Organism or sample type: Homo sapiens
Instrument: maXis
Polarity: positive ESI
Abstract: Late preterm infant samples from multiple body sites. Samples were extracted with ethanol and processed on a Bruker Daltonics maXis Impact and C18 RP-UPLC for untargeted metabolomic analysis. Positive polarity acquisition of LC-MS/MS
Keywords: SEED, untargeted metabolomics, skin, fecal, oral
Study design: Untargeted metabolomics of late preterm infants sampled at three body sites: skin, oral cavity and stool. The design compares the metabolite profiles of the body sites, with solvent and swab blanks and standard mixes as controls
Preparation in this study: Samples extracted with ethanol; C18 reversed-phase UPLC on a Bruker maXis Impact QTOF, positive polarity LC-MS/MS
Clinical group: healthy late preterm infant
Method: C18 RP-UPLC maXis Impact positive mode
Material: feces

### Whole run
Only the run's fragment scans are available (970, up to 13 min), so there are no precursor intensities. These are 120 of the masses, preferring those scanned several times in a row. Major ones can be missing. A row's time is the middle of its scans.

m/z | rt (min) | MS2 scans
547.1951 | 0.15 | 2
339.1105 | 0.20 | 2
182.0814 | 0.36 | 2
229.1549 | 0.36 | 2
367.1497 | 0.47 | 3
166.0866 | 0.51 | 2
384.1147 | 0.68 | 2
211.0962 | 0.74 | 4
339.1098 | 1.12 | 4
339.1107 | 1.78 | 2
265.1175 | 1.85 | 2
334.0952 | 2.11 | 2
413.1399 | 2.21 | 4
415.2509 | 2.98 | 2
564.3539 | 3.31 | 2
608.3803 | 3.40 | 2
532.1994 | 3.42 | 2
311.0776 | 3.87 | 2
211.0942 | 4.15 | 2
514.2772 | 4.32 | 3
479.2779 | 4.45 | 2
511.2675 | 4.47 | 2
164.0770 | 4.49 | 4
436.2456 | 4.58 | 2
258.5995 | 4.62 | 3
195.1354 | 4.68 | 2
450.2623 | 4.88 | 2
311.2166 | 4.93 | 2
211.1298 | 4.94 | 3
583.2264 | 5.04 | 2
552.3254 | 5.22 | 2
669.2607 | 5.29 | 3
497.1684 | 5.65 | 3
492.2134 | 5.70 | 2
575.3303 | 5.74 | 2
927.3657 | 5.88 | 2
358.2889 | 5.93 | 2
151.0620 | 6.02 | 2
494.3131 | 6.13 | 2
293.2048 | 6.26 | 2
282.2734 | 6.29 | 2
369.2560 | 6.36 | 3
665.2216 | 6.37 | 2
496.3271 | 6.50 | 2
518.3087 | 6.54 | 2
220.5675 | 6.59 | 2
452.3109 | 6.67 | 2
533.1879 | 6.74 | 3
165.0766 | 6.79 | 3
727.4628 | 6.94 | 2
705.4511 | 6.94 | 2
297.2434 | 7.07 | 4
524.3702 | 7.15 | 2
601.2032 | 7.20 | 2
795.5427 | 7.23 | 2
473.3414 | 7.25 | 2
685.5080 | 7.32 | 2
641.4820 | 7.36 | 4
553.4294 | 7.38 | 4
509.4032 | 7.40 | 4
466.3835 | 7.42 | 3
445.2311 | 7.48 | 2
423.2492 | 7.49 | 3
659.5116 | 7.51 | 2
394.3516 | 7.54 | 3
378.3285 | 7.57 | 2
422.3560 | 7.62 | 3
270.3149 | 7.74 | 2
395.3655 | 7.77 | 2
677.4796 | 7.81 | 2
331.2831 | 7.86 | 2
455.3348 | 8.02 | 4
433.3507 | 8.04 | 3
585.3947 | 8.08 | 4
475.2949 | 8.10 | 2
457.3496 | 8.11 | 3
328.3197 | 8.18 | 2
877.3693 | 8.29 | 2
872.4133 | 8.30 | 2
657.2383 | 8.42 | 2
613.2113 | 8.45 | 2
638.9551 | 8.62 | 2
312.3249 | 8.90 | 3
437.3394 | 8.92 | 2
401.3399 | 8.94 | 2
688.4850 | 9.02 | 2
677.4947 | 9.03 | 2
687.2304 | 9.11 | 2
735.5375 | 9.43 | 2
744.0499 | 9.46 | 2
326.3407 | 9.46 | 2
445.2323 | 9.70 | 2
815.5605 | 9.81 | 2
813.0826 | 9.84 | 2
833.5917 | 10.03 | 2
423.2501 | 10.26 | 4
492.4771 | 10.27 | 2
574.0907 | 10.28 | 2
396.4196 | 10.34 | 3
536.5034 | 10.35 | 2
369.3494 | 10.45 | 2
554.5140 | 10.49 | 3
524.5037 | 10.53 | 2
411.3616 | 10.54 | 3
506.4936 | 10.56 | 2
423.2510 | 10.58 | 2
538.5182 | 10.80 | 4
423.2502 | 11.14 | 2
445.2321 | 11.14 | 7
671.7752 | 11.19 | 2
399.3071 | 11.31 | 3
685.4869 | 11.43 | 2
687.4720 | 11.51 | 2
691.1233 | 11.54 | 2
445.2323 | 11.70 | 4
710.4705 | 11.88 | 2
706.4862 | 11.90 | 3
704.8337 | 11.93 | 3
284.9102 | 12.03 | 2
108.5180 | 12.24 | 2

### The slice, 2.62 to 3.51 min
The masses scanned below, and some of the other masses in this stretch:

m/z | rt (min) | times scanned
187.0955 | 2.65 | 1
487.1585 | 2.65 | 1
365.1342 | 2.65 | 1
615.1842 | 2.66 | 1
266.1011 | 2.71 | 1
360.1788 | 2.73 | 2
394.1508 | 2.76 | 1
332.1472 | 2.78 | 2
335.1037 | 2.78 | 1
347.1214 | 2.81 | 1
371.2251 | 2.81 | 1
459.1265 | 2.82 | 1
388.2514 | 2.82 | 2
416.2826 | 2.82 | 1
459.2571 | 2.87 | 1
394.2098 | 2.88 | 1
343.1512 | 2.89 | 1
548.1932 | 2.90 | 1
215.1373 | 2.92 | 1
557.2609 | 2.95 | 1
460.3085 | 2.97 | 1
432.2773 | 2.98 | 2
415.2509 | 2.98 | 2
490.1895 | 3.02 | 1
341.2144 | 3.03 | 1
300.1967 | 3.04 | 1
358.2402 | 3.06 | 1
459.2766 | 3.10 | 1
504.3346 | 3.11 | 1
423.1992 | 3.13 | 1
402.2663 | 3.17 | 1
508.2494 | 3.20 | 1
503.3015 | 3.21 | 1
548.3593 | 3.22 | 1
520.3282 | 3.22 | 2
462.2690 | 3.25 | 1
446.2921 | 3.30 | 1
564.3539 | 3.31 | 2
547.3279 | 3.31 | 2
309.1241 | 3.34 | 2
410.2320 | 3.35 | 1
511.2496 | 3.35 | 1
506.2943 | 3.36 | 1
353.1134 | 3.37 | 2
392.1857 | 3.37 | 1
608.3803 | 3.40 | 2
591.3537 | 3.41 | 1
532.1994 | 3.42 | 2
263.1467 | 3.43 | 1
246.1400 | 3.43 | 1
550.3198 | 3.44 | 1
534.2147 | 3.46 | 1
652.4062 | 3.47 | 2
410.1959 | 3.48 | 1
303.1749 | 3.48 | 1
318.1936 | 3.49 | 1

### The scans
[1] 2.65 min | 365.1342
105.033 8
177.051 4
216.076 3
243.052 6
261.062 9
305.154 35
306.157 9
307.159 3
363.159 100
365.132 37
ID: Ion formula probably C20H22NaO5+. Another ion of the same compound would help confirm this. Some main peaks are unassigned, so the spectrum may be mixed.

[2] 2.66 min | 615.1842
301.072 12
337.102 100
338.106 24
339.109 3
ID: Candidate ion formulas, none certain: C34H31O11+, score 0.17; C27H35O16+, score 0.08.

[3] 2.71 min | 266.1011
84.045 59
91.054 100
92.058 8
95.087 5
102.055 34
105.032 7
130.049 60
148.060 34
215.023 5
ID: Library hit: N-Phenylacetylglutamic acid; C13H15NO5; [M+H]+; O=C(O)CCC(NC(=O)Cc1ccccc1)C(=O)O. Belongs to Organic acids and derivatives > Carboxylic acids and derivatives.
Assigned peaks:
  m/z 84.045 C4H6NO+
  m/z 91.054 C7H7+ benzyl/tropylium
  m/z 102.055 C4H8NO2+
  m/z 130.049 C5H8NO3+
  m/z 148.060 C5H10NO4+ from *NC(CCC(=O)O)C(=O)O

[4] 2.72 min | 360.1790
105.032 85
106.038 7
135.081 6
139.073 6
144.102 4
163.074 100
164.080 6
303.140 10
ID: [M+NH4]+ of C20H22O5; best candidate, uncertain: Di(propylene glycol) dibenzoate, CC(COCC(C)OC(=O)c1ccccc1)OC(=O)c1ccccc1. Estimated probability 0.62. Likely class: Benzene and substituted derivatives.
Possible structures for C20H22O5 [M+NH4]+ (probability):
  0.62 Di(propylene glycol) dibenzoate, CC(COCC(C)OC(=O)c1ccccc1)OC(=O)c1ccccc1
  0.14 2-(2-benzoyloxypropoxy)propyl benzoate, CC(COC(=O)c1ccccc1)OCC(C)OC(=O)c1ccccc1
  0.06 2-(1-benzoyloxypropan-2-yloxy)propyl benzoate, CC(COC(=O)c1ccccc1)OC(C)COC(=O)c1ccccc1
  0.04 3-(3-benzoyloxypropoxy)propyl benzoate, O=C(OCCCOCCCOC(=O)c1ccccc1)c1ccccc1
  0.14 none of these
Assigned peaks:
  m/z 105.032 C7H5O+
  m/z 135.081 C9H11O+
  m/z 163.074 C10H11O2+

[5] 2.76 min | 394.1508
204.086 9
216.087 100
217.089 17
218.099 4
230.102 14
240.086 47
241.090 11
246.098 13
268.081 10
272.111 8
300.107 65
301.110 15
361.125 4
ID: Unassigned.

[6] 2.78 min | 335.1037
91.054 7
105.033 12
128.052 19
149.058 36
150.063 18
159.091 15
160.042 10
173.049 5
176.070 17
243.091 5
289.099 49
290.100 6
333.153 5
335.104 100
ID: Precursor loses CH2O2 to 289.099. Candidate ion formulas, none certain: C16H19N2O4S+, score 0.69. Top candidate: [M+H]+ of C16H18N2O4S. If C16H19N2O4S+: assigned product ions: 289.099 C15H17N2O2S+, 176.070 C10H10NO2+, 160.042 C6H10NO2S+, 159.091 C10H11N2+, 149.058 C9H9O2+, 128.052 C6H10NS+, 105.033 C7H5O+, 91.054 C7H7+. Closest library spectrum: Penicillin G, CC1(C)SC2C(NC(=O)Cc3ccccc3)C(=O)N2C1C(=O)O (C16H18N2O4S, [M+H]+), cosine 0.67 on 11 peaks; too weak to name it.

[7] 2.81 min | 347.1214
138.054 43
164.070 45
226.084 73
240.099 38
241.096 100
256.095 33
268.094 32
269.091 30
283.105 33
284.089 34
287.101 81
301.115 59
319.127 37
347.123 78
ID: Ion C17H19N2O6+, likely [M+H]+ of C17H18N2O6; structure open. A better scan would help confirm this. Estimated probability 0.76.
Assigned peaks:
  m/z 138.054 C7H8NO2+
  m/z 164.070 C9H10NO2+
  m/z 226.084 C14H12NO2+
  m/z 241.096 C14H13N2O2+
  m/z 256.095 C15H14NO3+ (C2H5NO3 lost)
  m/z 269.091 C15H13N2O3+ (C2H6O3 lost)
  m/z 284.089 C16H14NO4+ (CH5NO2 lost)
  m/z 287.101 C15H15N2O4+ (C2H4O2 lost)
  m/z 301.115 C16H17N2O4+ (CH2O2 lost)
  m/z 319.127 C16H19N2O5+ (CO lost)
  m/z 347.123 precursor

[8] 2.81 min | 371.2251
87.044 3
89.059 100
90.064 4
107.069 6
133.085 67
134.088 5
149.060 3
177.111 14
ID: Composition C16H35O9+; not identified further. Estimated probability 0.99. Likely class: Organooxygen compounds.
Assigned peaks:
  m/z 89.059 C4H9O2+
  m/z 107.069 C4H11O3+
  m/z 133.085 C6H13O3+
  m/z 177.111 C8H17O4+

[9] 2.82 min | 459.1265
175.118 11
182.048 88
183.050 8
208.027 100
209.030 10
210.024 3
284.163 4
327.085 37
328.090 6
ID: Likely CSc1nc(NC(=O)NC(C(=O)O)C(C)O)c2ncn(C3OC(CO)C(O)C3O)c2n1 (C16H22N6O8S, [M+H]+). Estimated probability 0.73. Likely class: Purine nucleosides.
Possible structures for C16H22N6O8S [M+H]+ (probability):
  0.73 CSc1nc(NC(=O)NC(C(=O)O)C(C)O)c2ncn(C3OC(CO)C(O)C3O)c2n1
  0.27 none of these
Assigned peaks:
  m/z 175.118 C6H15N4O2+
  m/z 284.163 C13H22N3O4+

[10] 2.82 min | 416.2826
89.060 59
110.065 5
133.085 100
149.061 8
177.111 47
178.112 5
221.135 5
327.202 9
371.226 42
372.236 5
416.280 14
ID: Ion C18H42NO9+, likely [M+NH4]+ of C18H38O9; structure open. Estimated probability 0.83. Likely class: Organooxygen compounds.
Possible structures for C18H38O9 [M+NH4]+ (probability):
  0.41 3,6,9,12,15,18,21,24-octaoxahexacosan-1-ol, CCOCCOCCOCCOCCOCCOCCOCCOCCO
  0.59 none of these
Assigned peaks:
  m/z 89.060 C4H9O2+
  m/z 133.085 C6H13O3+
  m/z 149.061 C9H9O2+
  m/z 177.111 C8H17O4+
  m/z 327.202 C14H31O8+ (C4H11NO lost)
  m/z 371.226 C16H35O9+ (C2H7N lost)
  m/z 416.280 precursor

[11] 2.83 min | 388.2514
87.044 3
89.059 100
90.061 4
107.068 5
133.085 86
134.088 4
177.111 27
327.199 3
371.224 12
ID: Likely Octaethylene glycol, OCCOCCOCCOCCOCCOCCOCCOCCO (C16H34O9, [M+NH4]+). Estimated probability 0.89. Likely class: Organooxygen compounds.
Possible structures for C16H34O9 [M+NH4]+ (probability):
  0.89 Octaethylene glycol, OCCOCCOCCOCCOCCOCCOCCOCCO
  0.11 none of these
Assigned peaks:
  m/z 89.059 C4H9O2+ from *CCOCCO
  m/z 133.085 C6H13O3+ from *CCOCCOCCO
  m/z 177.111 C8H17O4+ from *CCOCCOCCOCCO
  m/z 371.224 C16H35O9+ (NH3 lost)

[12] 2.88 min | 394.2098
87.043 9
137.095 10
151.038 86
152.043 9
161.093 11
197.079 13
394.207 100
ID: Ion formula probably C23H28N3O3+. Estimated probability 0.61.
Assigned peaks:
  m/z 87.043 C4H7O2+
  m/z 137.095 C9H13O+
  m/z 151.038 C8H7O3+
  m/z 161.093 C6H13N2O3+
  m/z 394.207 precursor

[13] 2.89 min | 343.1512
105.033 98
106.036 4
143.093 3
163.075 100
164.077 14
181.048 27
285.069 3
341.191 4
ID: [M+H]+ of C20H22O5; best candidate, uncertain: Di(propylene glycol) dibenzoate, CC(COCC(C)OC(=O)c1ccccc1)OC(=O)c1ccccc1. Estimated probability 0.59. Likely class: Benzene and substituted derivatives.
Possible structures for C20H22O5 [M+H]+ (probability):
  0.59 Di(propylene glycol) dibenzoate, CC(COCC(C)OC(=O)c1ccccc1)OC(=O)c1ccccc1
  0.11 2-(2-benzoyloxypropoxy)propyl benzoate, CC(COC(=O)c1ccccc1)OCC(C)OC(=O)c1ccccc1
  0.10 3-(3-benzoyloxypropoxy)propyl benzoate, O=C(OCCCOCCCOC(=O)c1ccccc1)c1ccccc1
  0.09 2-(1-benzoyloxypropan-2-yloxy)propyl benzoate, CC(COC(=O)c1ccccc1)OC(C)COC(=O)c1ccccc1
  0.11 none of these
Assigned peaks:
  m/z 105.033 C7H5O+
  m/z 163.075 C10H11O2+
  m/z 181.048 C9H9O4+

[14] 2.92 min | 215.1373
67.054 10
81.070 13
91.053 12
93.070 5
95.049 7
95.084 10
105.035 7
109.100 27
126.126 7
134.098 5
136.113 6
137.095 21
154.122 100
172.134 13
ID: Ion C10H19N2O3+, likely [M+H]+ of C10H18N2O3; structure open. Estimated probability 0.91.
Possible structures for C10H18N2O3 [M+H]+ (probability):
  0.37 Dethiobiotin, CC1NC(=O)NC1CCCCCC(=O)O
  0.04 2-[1-[(carbamoylamino)methyl]cyclohexyl]acetic acid, NC(=O)NCC1(CC(=O)O)CCCCC1
  0.59 none of these
Assigned peaks:
  m/z 67.054 C5H7+
  m/z 81.070 C6H9+
  m/z 91.053 C7H7+
  m/z 93.070 C7H9+
  m/z 95.049 C6H7O+
  m/z 95.084 C7H11+
  m/z 105.035 C7H5O+
  m/z 109.100 C8H13+
  m/z 126.126 C8H16N+ (C2H3NO3 lost)
  m/z 134.098 C9H12N+
  m/z 136.113 C9H14N+ (CH5NO3 lost)
  m/z 137.095 C9H13O+ (CH6N2O2 lost)
  m/z 154.122 C9H16NO+ (CH3NO2 lost)
  m/z 172.134 C9H18NO2+ (HNCO lost)

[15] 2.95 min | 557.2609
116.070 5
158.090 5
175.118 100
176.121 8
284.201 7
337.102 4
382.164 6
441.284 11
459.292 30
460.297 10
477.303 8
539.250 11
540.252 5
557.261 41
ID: Precursor loses H2O to 539.250. Small ions: 116.070 C5H10NO2+.

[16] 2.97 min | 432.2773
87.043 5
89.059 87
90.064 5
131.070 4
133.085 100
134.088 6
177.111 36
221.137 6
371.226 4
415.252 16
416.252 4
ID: Likely Nonaethylene glycol, OCCOCCOCCOCCOCCOCCOCCOCCOCCO (C18H38O10, [M+NH4]+). Estimated probability 0.88. Likely class: Organooxygen compounds.
Possible structures for C18H38O10 [M+NH4]+ (probability):
  0.88 Nonaethylene glycol, OCCOCCOCCOCCOCCOCCOCCOCCOCCO
  0.12 none of these
Assigned peaks:
  m/z 87.043 C4H7O2+
  m/z 89.059 C4H9O2+ from *CCOCCO
  m/z 133.085 C6H13O3+ from *CCOCCOCCO
  m/z 177.111 C8H17O4+ from *CCOCCOCCOCCO
  m/z 221.137 C10H21O5+ from *CCOCCOCCOCCOCCO
  m/z 371.226 C16H35O9+ from *OCCOCCOCCOCCOCCOCCOCCOCCO
  m/z 415.252 C18H39O10+ (NH3 lost)

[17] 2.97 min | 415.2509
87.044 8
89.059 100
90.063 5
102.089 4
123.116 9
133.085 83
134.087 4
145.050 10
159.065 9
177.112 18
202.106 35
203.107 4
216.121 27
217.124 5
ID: Appears at about the same time as scan 16, and together they fit one molecule, C18H38O10, as [M+NH4]+ there and [M+H]+ here. Likely Nonaethylene glycol, OCCOCCOCCOCCOCCOCCOCCOCCOCCO (C18H38O10, [M+H]+). Estimated probability 0.85. Likely class: Organooxygen compounds.
Possible structures for C18H38O10 [M+H]+ (probability):
  0.85 Nonaethylene glycol, OCCOCCOCCOCCOCCOCCOCCOCCOCCO
  0.15 none of these
Assigned peaks:
  m/z 87.044 C4H7O2+
  m/z 89.059 C4H9O2+ from *CCOCCO
  m/z 123.116 C9H15+
  m/z 133.085 C6H13O3+ from *CCOCCOCCO
  m/z 145.050 C6H9O4+
  m/z 159.065 C7H11O4+
  m/z 177.112 C8H17O4+ from *CCOCCOCCOCCO

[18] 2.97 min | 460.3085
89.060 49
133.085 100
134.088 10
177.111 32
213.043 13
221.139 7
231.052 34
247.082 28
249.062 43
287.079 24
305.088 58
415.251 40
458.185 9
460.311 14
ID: Ion formula probably C20H46NO10+. Estimated probability 0.70. Likely class: Organooxygen compounds.
Possible structures for C20H42O10 [M+NH4]+ (probability):
  0.18 PEG-10EO, CCOCCOCCOCCOCCOCCOCCOCCOCCOCCO
  0.05 CCC(O)COCCOCCOCCOCCOCCOCCOCCOCCO
  0.77 none of these
Assigned peaks:
  m/z 89.060 C4H9O2+
  m/z 133.085 C6H13O3+
  m/z 177.111 C8H17O4+
  m/z 221.139 C10H21O5+
  m/z 247.082 C10H15O7+
  m/z 415.251 C18H39O10+ (C2H7N lost)
  m/z 460.311 precursor

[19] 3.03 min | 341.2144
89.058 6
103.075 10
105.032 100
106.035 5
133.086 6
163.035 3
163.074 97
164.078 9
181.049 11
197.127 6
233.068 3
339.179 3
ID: Composition C15H33O8+; not identified further. Another ion of the same compound would help confirm this. Estimated probability 0.91.
Assigned peaks:
  m/z 89.058 C4H9O2+
  m/z 103.075 C5H11O2+
  m/z 105.032 C7H5O+
  m/z 133.086 C6H13O3+
  m/z 163.074 C10H11O2+

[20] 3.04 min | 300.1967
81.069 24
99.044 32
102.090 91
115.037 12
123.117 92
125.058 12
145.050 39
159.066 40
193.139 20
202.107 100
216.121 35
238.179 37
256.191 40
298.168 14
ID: Reads as magnesium adduct ion (MgC12H31NO4Na+). Estimated probability 0.56.

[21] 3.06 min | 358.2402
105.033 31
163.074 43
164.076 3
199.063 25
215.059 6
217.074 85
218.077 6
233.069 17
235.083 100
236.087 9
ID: Composition C15H36NO8+; not identified further. A better scan would help confirm this. Some main peaks are unassigned, so the spectrum may be mixed.

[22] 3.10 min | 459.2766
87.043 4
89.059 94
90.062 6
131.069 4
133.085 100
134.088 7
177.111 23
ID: Composition C20H43O11+; not identified further. Estimated probability 0.99. Likely class: Organooxygen compounds.
Assigned peaks:
  m/z 89.059 C4H9O2+
  m/z 131.069 C6H11O3+
  m/z 133.085 C6H13O3+
  m/z 177.111 C8H17O4+

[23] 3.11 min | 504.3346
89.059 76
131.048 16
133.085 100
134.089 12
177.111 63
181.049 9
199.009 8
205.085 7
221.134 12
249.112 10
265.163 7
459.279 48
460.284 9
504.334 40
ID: Ion formula probably C22H50NO11+. Estimated probability 0.65.
Assigned peaks:
  m/z 89.059 C4H9O2+
  m/z 131.048 C9H7O+
  m/z 133.085 C6H13O3+
  m/z 177.111 C8H17O4+
  m/z 181.049 C9H9O4+
  m/z 205.085 C12H13O3+
  m/z 221.134 C17H17+
  m/z 249.112 C14H17O4+
  m/z 265.163 C12H25O6+
  m/z 459.279 C20H43O11+ (C2H7N lost)
  m/z 504.334 precursor

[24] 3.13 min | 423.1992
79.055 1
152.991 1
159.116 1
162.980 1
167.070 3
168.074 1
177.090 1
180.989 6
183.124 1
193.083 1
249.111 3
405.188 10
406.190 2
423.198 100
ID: [M+H]+ of C22H30O8; best candidate, uncertain: 5,5'-Dimethoxysecoisolariciresinol, COc1cc(CC(CO)C(CO)Cc2cc(OC)c(O)c(OC)c2)cc(OC)c1O. Estimated probability 0.50. Likely class: Dibenzylbutane lignans. A better scan would help confirm this.
Possible structures for C22H30O8 [M+H]+ (probability):
  0.50 5,5'-Dimethoxysecoisolariciresinol, COc1cc(CC(CO)C(CO)Cc2cc(OC)c(O)c(OC)c2)cc(OC)c1O
  0.04 COc1cc(CC(O)C(O)CC(O)CCc2cc(OC)c(O)c(OC)c2)ccc1O
  0.46 none of these
Assigned peaks:
  m/z 79.055 C6H7+
  m/z 159.116 C12H15+
  m/z 167.070 C9H11O3+
  m/z 177.090 C11H13O2+
  m/z 249.111 C14H17O4+
  m/z 405.188 C22H29O7+ (H2O lost)
  m/z 423.198 precursor

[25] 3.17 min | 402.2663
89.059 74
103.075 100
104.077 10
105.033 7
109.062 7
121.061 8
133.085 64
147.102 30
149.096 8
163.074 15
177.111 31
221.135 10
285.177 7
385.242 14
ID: Likely COCCOCCOCCOCCOCCOCCOCCOCCO (C17H36O9, [M+NH4]+). Estimated probability 0.75. Likely class: Organooxygen compounds.
Possible structures for C17H36O9 [M+NH4]+ (probability):
  0.75 COCCOCCOCCOCCOCCOCCOCCOCCO
  0.25 none of these
Assigned peaks:
  m/z 89.059 C4H9O2+
  m/z 103.075 C5H11O2+ from *CCOCCOC
  m/z 105.033 C7H5O+
  m/z 133.085 C6H13O3+
  m/z 147.102 C7H15O3+ from *CCOCCOCCOC
  m/z 149.096 C10H13O+
  m/z 163.074 C10H11O2+
  m/z 177.111 C8H17O4+
  m/z 385.242 C17H37O9+ (NH3 lost)

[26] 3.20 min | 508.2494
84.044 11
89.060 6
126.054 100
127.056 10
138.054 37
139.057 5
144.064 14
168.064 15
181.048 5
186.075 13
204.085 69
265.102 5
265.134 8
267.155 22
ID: Ion formula probably C26H38NO9+. Estimated probability 0.59.
Possible structures for C26H37NO9 [M+H]+ (probability):
  0.27 CC(=O)NC1C(OC2C(O)C(O)C3(C)CCC4c5ccc(O)cc5CCC4C23)OC(CO)C(O)C1O
  0.04 CC(=O)NC1C(OC2C(O)C(O)C3C4CCc5cc(O)ccc5C4CCC23C)OC(CO)C(O)C1O (in silico)
  0.03 CC(=O)NC1C(OC2C(O)C3C4CCc5cc(O)ccc5C4CCC3(C)C2O)OC(CO)C(O)C1O (in silico)
  0.66 none of these
Assigned peaks:
  m/z 84.044 C4H6NO+
  m/z 89.060 C4H9O2+
  m/z 126.054 C6H8NO2+
  m/z 138.054 C7H8NO2+
  m/z 144.064 C6H10NO3+
  m/z 168.064 C8H10NO3+
  m/z 181.048 C9H9O4+
  m/z 186.075 C8H12NO4+
  m/z 204.085 C8H14NO5+
  m/z 265.102 C21H13+

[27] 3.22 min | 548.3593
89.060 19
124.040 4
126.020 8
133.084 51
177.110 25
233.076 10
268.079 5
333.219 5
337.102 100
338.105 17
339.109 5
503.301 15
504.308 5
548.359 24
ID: Ion formula probably C24H54NO12+. A better scan would help confirm this.

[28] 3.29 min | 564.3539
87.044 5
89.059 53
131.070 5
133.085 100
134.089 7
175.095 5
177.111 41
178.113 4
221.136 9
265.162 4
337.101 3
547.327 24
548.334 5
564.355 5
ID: Level 3: C24H50O13 | [M+NH4]+ | dodecaethylene glycol or isomer | OCCOCCOCCOCCOCCOCCOCCOCCOCCOCCOCCOCCO. Class: Organic oxygen compounds / Organooxygen compounds.
Assigned peaks:
  m/z 87.044 C4H7O2+
  m/z 89.059 C4H9O2+
  m/z 131.070 C6H11O3+
  m/z 133.085 C6H13O3+
  m/z 175.095 C8H15O4+
  m/z 177.111 C8H17O4+
  m/z 221.136 C10H21O5+
  m/z 265.162 C12H25O6+
  m/z 564.355 precursor

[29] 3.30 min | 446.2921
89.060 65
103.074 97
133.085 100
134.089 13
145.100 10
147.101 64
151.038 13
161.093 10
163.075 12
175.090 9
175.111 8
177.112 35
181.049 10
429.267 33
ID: [M+NH4]+ of C19H40O10; best candidate, uncertain: nonaethylene glycol monomethyl ether, COCCOCCOCCOCCOCCOCCOCCOCCOCCO. Estimated probability 0.70. Likely class: Organooxygen compounds.
Possible structures for C19H40O10 [M+NH4]+ (probability):
  0.70 nonaethylene glycol monomethyl ether, COCCOCCOCCOCCOCCOCCOCCOCCOCCO
  0.30 none of these
Assigned peaks:
  m/z 89.060 C4H9O2+
  m/z 103.074 C5H11O2+
  m/z 133.085 C6H13O3+
  m/z 145.100 C11H13+
  m/z 147.101 C7H15O3+
  m/z 151.038 C8H7O3+
  m/z 163.075 C10H11O2+
  m/z 175.111 C12H15O+
  m/z 177.112 C8H17O4+
  m/z 181.049 C9H9O4+
  m/z 429.267 C19H41O10+ (NH3 lost)

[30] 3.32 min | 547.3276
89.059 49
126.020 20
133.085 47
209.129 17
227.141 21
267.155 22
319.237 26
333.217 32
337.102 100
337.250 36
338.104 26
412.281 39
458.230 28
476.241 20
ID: Comes out with scan 28, and together they fit one molecule, C24H50O13, as [M+NH4]+ there and [M+H]+ here. The ion is then C24H51O13+.

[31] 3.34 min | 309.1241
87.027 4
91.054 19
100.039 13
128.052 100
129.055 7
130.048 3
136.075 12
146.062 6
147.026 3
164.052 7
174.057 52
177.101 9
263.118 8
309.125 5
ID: Likely benzylpenilloic acid, CC1(C)SC(CNC(=O)Cc2ccccc2)NC1C(=O)O (C15H20N2O3S, [M+H]+). Estimated probability 0.78. Likely class: Carboxylic acids and derivatives.
Possible structures for C15H20N2O3S [M+H]+ (probability):
  0.78 benzylpenilloic acid, CC1(C)SC(CNC(=O)Cc2ccccc2)NC1C(=O)O
  0.22 none of these
Assigned peaks:
  m/z 91.054 C7H7+ benzyl/tropylium
  m/z 100.039 C4H6NO2+
  m/z 128.052 C6H10NS+
  m/z 136.075 C8H10NO+ from *NC(=O)Cc1ccccc1
  m/z 146.062 C6H12NOS+
  m/z 164.052 C9H10NS+
  m/z 174.057 C7H12NO2S+ from *CC1NC(C(=O)O)C(C)(C)S1
  m/z 177.101 C10H13N2O+
  m/z 309.125 precursor

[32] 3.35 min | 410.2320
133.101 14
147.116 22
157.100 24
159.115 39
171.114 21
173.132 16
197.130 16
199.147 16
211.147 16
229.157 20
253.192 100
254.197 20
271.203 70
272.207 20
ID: Composition C22H36NO4S+; not identified further. Estimated probability 0.96. Likely class: Steroids and steroid derivatives.
Assigned peaks:
  m/z 133.101 C10H13+
  m/z 147.116 C11H15+
  m/z 157.100 C12H13+
  m/z 159.115 C12H15+
  m/z 173.132 C13H17+
  m/z 199.147 C15H19+
  m/z 211.147 C16H19+
  m/z 229.157 C16H21O+
  m/z 253.192 C19H25+
  m/z 271.203 C19H27O+

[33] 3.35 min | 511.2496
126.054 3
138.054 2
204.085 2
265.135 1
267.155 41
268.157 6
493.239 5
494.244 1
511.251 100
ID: Precursor loses H2O to 493.239. Candidate ion formulas, none certain: C21H39N2O12+, score 0.39.

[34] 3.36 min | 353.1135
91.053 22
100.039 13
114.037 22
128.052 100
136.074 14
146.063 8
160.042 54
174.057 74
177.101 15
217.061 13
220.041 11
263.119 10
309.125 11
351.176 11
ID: [M+H]+ of C16H20N2O5S; best candidate, uncertain: Benzylpenicilloic acid, CC1(C)SC(C(NC(=O)Cc2ccccc2)C(=O)O)NC1C(=O)O. Estimated probability 0.68. Likely class: Carboxylic acids and derivatives.
Possible structures for C16H20N2O5S [M+H]+ (probability):
  0.68 Benzylpenicilloic acid, CC1(C)SC(C(NC(=O)Cc2ccccc2)C(=O)O)NC1C(=O)O
  0.07 CC1(C)C(C(=O)O)N2C(=O)C(NC(=O)Cc3ccccc3)C2[SH]1O
  0.25 none of these
Assigned peaks:
  m/z 91.053 C7H7+
  m/z 100.039 C4H6NO2+
  m/z 114.037 C5H8NS+
  m/z 128.052 C6H10NS+
  m/z 136.074 C8H10NO+
  m/z 146.063 C6H12NOS+
  m/z 160.042 C6H10NO2S+
  m/z 174.057 C7H12NO2S+
  m/z 177.101 C10H13N2O+
  m/z 217.061 C11H9N2O3+
  m/z 309.125 C15H21N2O3S+ (CO2 lost)

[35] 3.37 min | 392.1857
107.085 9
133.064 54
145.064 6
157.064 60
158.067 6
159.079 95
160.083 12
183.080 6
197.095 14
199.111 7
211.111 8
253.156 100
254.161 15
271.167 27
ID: Composition C21H30NO4S+; not identified further. Estimated probability 0.96. Likely class: Steroids and steroid derivatives.
Assigned peaks:
  m/z 107.085 C8H11+
  m/z 133.064 C9H9O+
  m/z 145.064 C10H9O+
  m/z 157.064 C11H9O+
  m/z 159.079 C11H11O+
  m/z 183.080 C13H11O+
  m/z 197.095 C14H13O+
  m/z 199.111 C14H15O+
  m/z 211.111 C15H15O+
  m/z 253.156 C18H21O+
  m/z 271.167 C18H23O2+

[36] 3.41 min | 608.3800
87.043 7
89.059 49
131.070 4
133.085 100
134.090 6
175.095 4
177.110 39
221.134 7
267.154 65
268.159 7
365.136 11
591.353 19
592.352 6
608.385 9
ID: Likely HO-PEG13-OH, OCCOCCOCCOCCOCCOCCOCCOCCOCCOCCOCCOCCOCCO (C26H54O14, [M+NH4]+). Estimated probability 0.72. Likely class: Organooxygen compounds.
Possible structures for C26H54O14 [M+NH4]+ (probability):
  0.72 HO-PEG13-OH, OCCOCCOCCOCCOCCOCCOCCOCCOCCOCCOCCOCCOCCO
  0.28 none of these
Assigned peaks:
  m/z 87.043 C4H7O2+
  m/z 89.059 C4H9O2+ from *CCOCCO
  m/z 131.070 C6H11O3+
  m/z 133.085 C6H13O3+ from *CCOCCOCCO
  m/z 175.095 C8H15O4+
  m/z 177.110 C8H17O4+ from *CCOCCOCCOCCO
  m/z 221.134 C17H17+
  m/z 591.353 C26H55O14+ (NH3 lost)
  m/z 592.352 C25H54NO14+ (CH4 lost)
  m/z 608.385 precursor

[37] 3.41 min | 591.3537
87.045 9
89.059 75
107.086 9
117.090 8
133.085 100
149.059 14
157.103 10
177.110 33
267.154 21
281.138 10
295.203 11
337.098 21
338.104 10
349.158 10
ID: Appears at about the same time as scan 36, and together they fit one molecule, C26H54O14, as [M+NH4]+ there and [M+H]+ here. [M+H]+ of C26H54O14; best candidate, uncertain: HO-PEG13-OH, OCCOCCOCCOCCOCCOCCOCCOCCOCCOCCOCCOCCOCCO. Estimated probability 0.67. Likely class: Organooxygen compounds.
Possible structures for C26H54O14 [M+H]+ (probability):
  0.67 HO-PEG13-OH, OCCOCCOCCOCCOCCOCCOCCOCCOCCOCCOCCOCCOCCO
  0.33 none of these
Assigned peaks:
  m/z 87.045 C4H7O2+
  m/z 89.059 C4H9O2+
  m/z 107.086 C8H11+
  m/z 117.090 C6H13O2+
  m/z 133.085 C6H13O3+
  m/z 149.059 C9H9O2+
  m/z 177.110 C8H17O4+
  m/z 281.138 C15H21O5+
  m/z 295.203 C21H27O+
  m/z 337.098 C9H21O13+

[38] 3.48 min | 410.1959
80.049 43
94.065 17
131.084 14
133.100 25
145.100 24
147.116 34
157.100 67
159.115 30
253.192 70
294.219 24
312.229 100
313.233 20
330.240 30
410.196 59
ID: Ion formula probably C21H32NO5S+. Another ion of the same compound would help confirm this. Estimated probability 0.53.
Assigned peaks:
  m/z 80.049 C5H6N+
  m/z 94.065 C6H8N+
  m/z 131.084 C10H11+
  m/z 133.100 C10H13+
  m/z 145.100 C11H13+
  m/z 147.116 C11H15+
  m/z 157.100 C12H13+
  m/z 159.115 C12H15+
  m/z 253.192 C19H25+
  m/z 330.240 C21H32NO2+ (SO3 lost)
  m/z 410.196 precursor

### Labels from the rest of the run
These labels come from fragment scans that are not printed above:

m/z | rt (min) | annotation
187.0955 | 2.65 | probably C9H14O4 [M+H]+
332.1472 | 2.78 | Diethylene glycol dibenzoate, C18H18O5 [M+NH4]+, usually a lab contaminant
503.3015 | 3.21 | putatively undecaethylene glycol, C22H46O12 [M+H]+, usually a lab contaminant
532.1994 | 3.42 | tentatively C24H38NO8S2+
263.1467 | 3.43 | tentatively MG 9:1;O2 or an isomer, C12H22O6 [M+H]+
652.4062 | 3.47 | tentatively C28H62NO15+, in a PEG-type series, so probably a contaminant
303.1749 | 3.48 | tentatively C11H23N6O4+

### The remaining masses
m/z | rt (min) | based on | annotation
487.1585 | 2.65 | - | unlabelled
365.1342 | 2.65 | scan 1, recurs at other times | tentatively C20H22NaO5+ (the spectrum may be mixed) (perhaps background, or a peak's tail)
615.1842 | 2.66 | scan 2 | unlabelled
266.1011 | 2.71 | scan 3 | putatively N-Phenylacetylglutamic acid, C13H15NO5 [M+H]+
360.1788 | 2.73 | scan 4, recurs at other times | tentatively Di(propylene glycol) dibenzoate, C20H22O5 [M+NH4]+, usually a lab contaminant (perhaps background, or a peak's tail)
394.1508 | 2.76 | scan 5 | unlabelled
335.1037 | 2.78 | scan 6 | unlabelled
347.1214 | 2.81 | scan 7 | probably C17H18N2O6 [M+H]+
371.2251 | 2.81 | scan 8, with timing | probably [M+H]+ of the molecule that gives 388.2514 (likely Octaethylene glycol), usually a lab contaminant
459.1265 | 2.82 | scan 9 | likely CSc1nc(NC(=O)NC(C(=O)O)C(C)O)c2ncn(C3OC(CO)C(O)C3O)c2n1, C16H22N6O8S [M+H]+
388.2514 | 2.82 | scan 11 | likely Octaethylene glycol, C16H34O9 [M+NH4]+, usually a lab contaminant
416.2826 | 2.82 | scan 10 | probably C18H38O9 [M+NH4]+
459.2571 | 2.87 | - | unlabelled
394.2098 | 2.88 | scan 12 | tentatively C23H28N3O3+
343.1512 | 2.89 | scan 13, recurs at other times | tentatively Di(propylene glycol) dibenzoate, C20H22O5 [M+H]+, usually a lab contaminant (perhaps background, or a peak's tail)
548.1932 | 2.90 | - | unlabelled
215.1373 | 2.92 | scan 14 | probably C10H18N2O3 [M+H]+
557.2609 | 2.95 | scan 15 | unlabelled
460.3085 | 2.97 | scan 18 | tentatively C20H46NO10+
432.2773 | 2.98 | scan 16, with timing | probably [M+NH4]+ of the molecule that gives 415.2509 (likely Nonaethylene glycol), usually a lab contaminant
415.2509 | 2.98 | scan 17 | likely Nonaethylene glycol, C18H38O10 [M+H]+, usually a lab contaminant
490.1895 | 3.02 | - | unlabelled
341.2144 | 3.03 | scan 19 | probably C15H33O8+
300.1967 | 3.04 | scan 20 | probably a magnesium adduct ion
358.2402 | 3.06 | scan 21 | probably C15H36NO8+ (the spectrum may be mixed)
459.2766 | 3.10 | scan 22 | C20H43O11+, in a PEG-type series, so probably a contaminant
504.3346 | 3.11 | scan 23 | tentatively C22H50NO11+
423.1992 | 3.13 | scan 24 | tentatively 5,5'-Dimethoxysecoisolariciresinol, C22H30O8 [M+H]+
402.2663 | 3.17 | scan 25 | likely COCCOCCOCCOCCOCCOCCOCCOCCO, C17H36O9 [M+NH4]+, usually a lab contaminant
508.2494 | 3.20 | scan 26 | tentatively C26H38NO9+
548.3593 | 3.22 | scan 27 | tentatively C24H54NO12+
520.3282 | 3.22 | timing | probably [M+NH4]+ of the molecule that gives 503.3015 (putatively undecaethylene glycol), usually a lab contaminant
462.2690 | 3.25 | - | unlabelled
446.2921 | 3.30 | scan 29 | tentatively nonaethylene glycol monomethyl ether, C19H40O10 [M+NH4]+, usually a lab contaminant
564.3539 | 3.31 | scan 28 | tentatively dodecaethylene glycol or an isomer, C24H50O13 [M+NH4]+, usually a lab contaminant
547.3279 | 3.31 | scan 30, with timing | probably [M+H]+ of the molecule that gives 564.3539 (tentatively dodecaethylene glycol or an isomer), usually a lab contaminant
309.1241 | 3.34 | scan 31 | likely benzylpenilloic acid, C15H20N2O3S [M+H]+
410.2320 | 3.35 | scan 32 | C22H36NO4S+
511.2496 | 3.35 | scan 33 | unlabelled
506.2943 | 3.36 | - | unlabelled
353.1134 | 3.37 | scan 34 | tentatively Benzylpenicilloic acid, C16H20N2O5S [M+H]+
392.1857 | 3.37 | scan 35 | C21H30NO4S+
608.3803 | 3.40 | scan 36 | likely HO-PEG13-OH, C26H54O14 [M+NH4]+, usually a lab contaminant
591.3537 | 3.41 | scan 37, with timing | probably [M+H]+ of the molecule that gives 608.3803 (likely HO-PEG13-OH), usually a lab contaminant
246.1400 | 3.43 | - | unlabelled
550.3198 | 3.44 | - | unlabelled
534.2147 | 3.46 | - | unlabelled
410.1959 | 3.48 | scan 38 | tentatively C21H32NO5S+
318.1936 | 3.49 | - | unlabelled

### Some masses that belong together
- At 2.82 min, 2 masses probably come from one molecule, likely Octaethylene glycol (C16H34O9), usually a lab contaminant: 388.2514 [M+NH4]+ and 371.2251 [M+H]+.
- At 2.98 min, 2 masses probably come from one molecule, likely Nonaethylene glycol (C18H38O10), usually a lab contaminant: 415.2509 [M+H]+ and 432.2773 [M+NH4]+.
- At 3.21 min, 2 masses probably come from one molecule, putatively undecaethylene glycol (C22H46O12), usually a lab contaminant: 503.3015 [M+H]+ and 520.3282 [M+NH4]+.
- At 3.31 min, 2 masses probably come from one molecule, tentatively dodecaethylene glycol or an isomer (C24H50O13), usually a lab contaminant: 564.3539 [M+NH4]+ and 547.3279 [M+H]+.
- At 3.40 min, 2 masses probably come from one molecule, likely HO-PEG13-OH (C26H54O14), usually a lab contaminant: 608.3803 [M+NH4]+ and 591.3537 [M+H]+.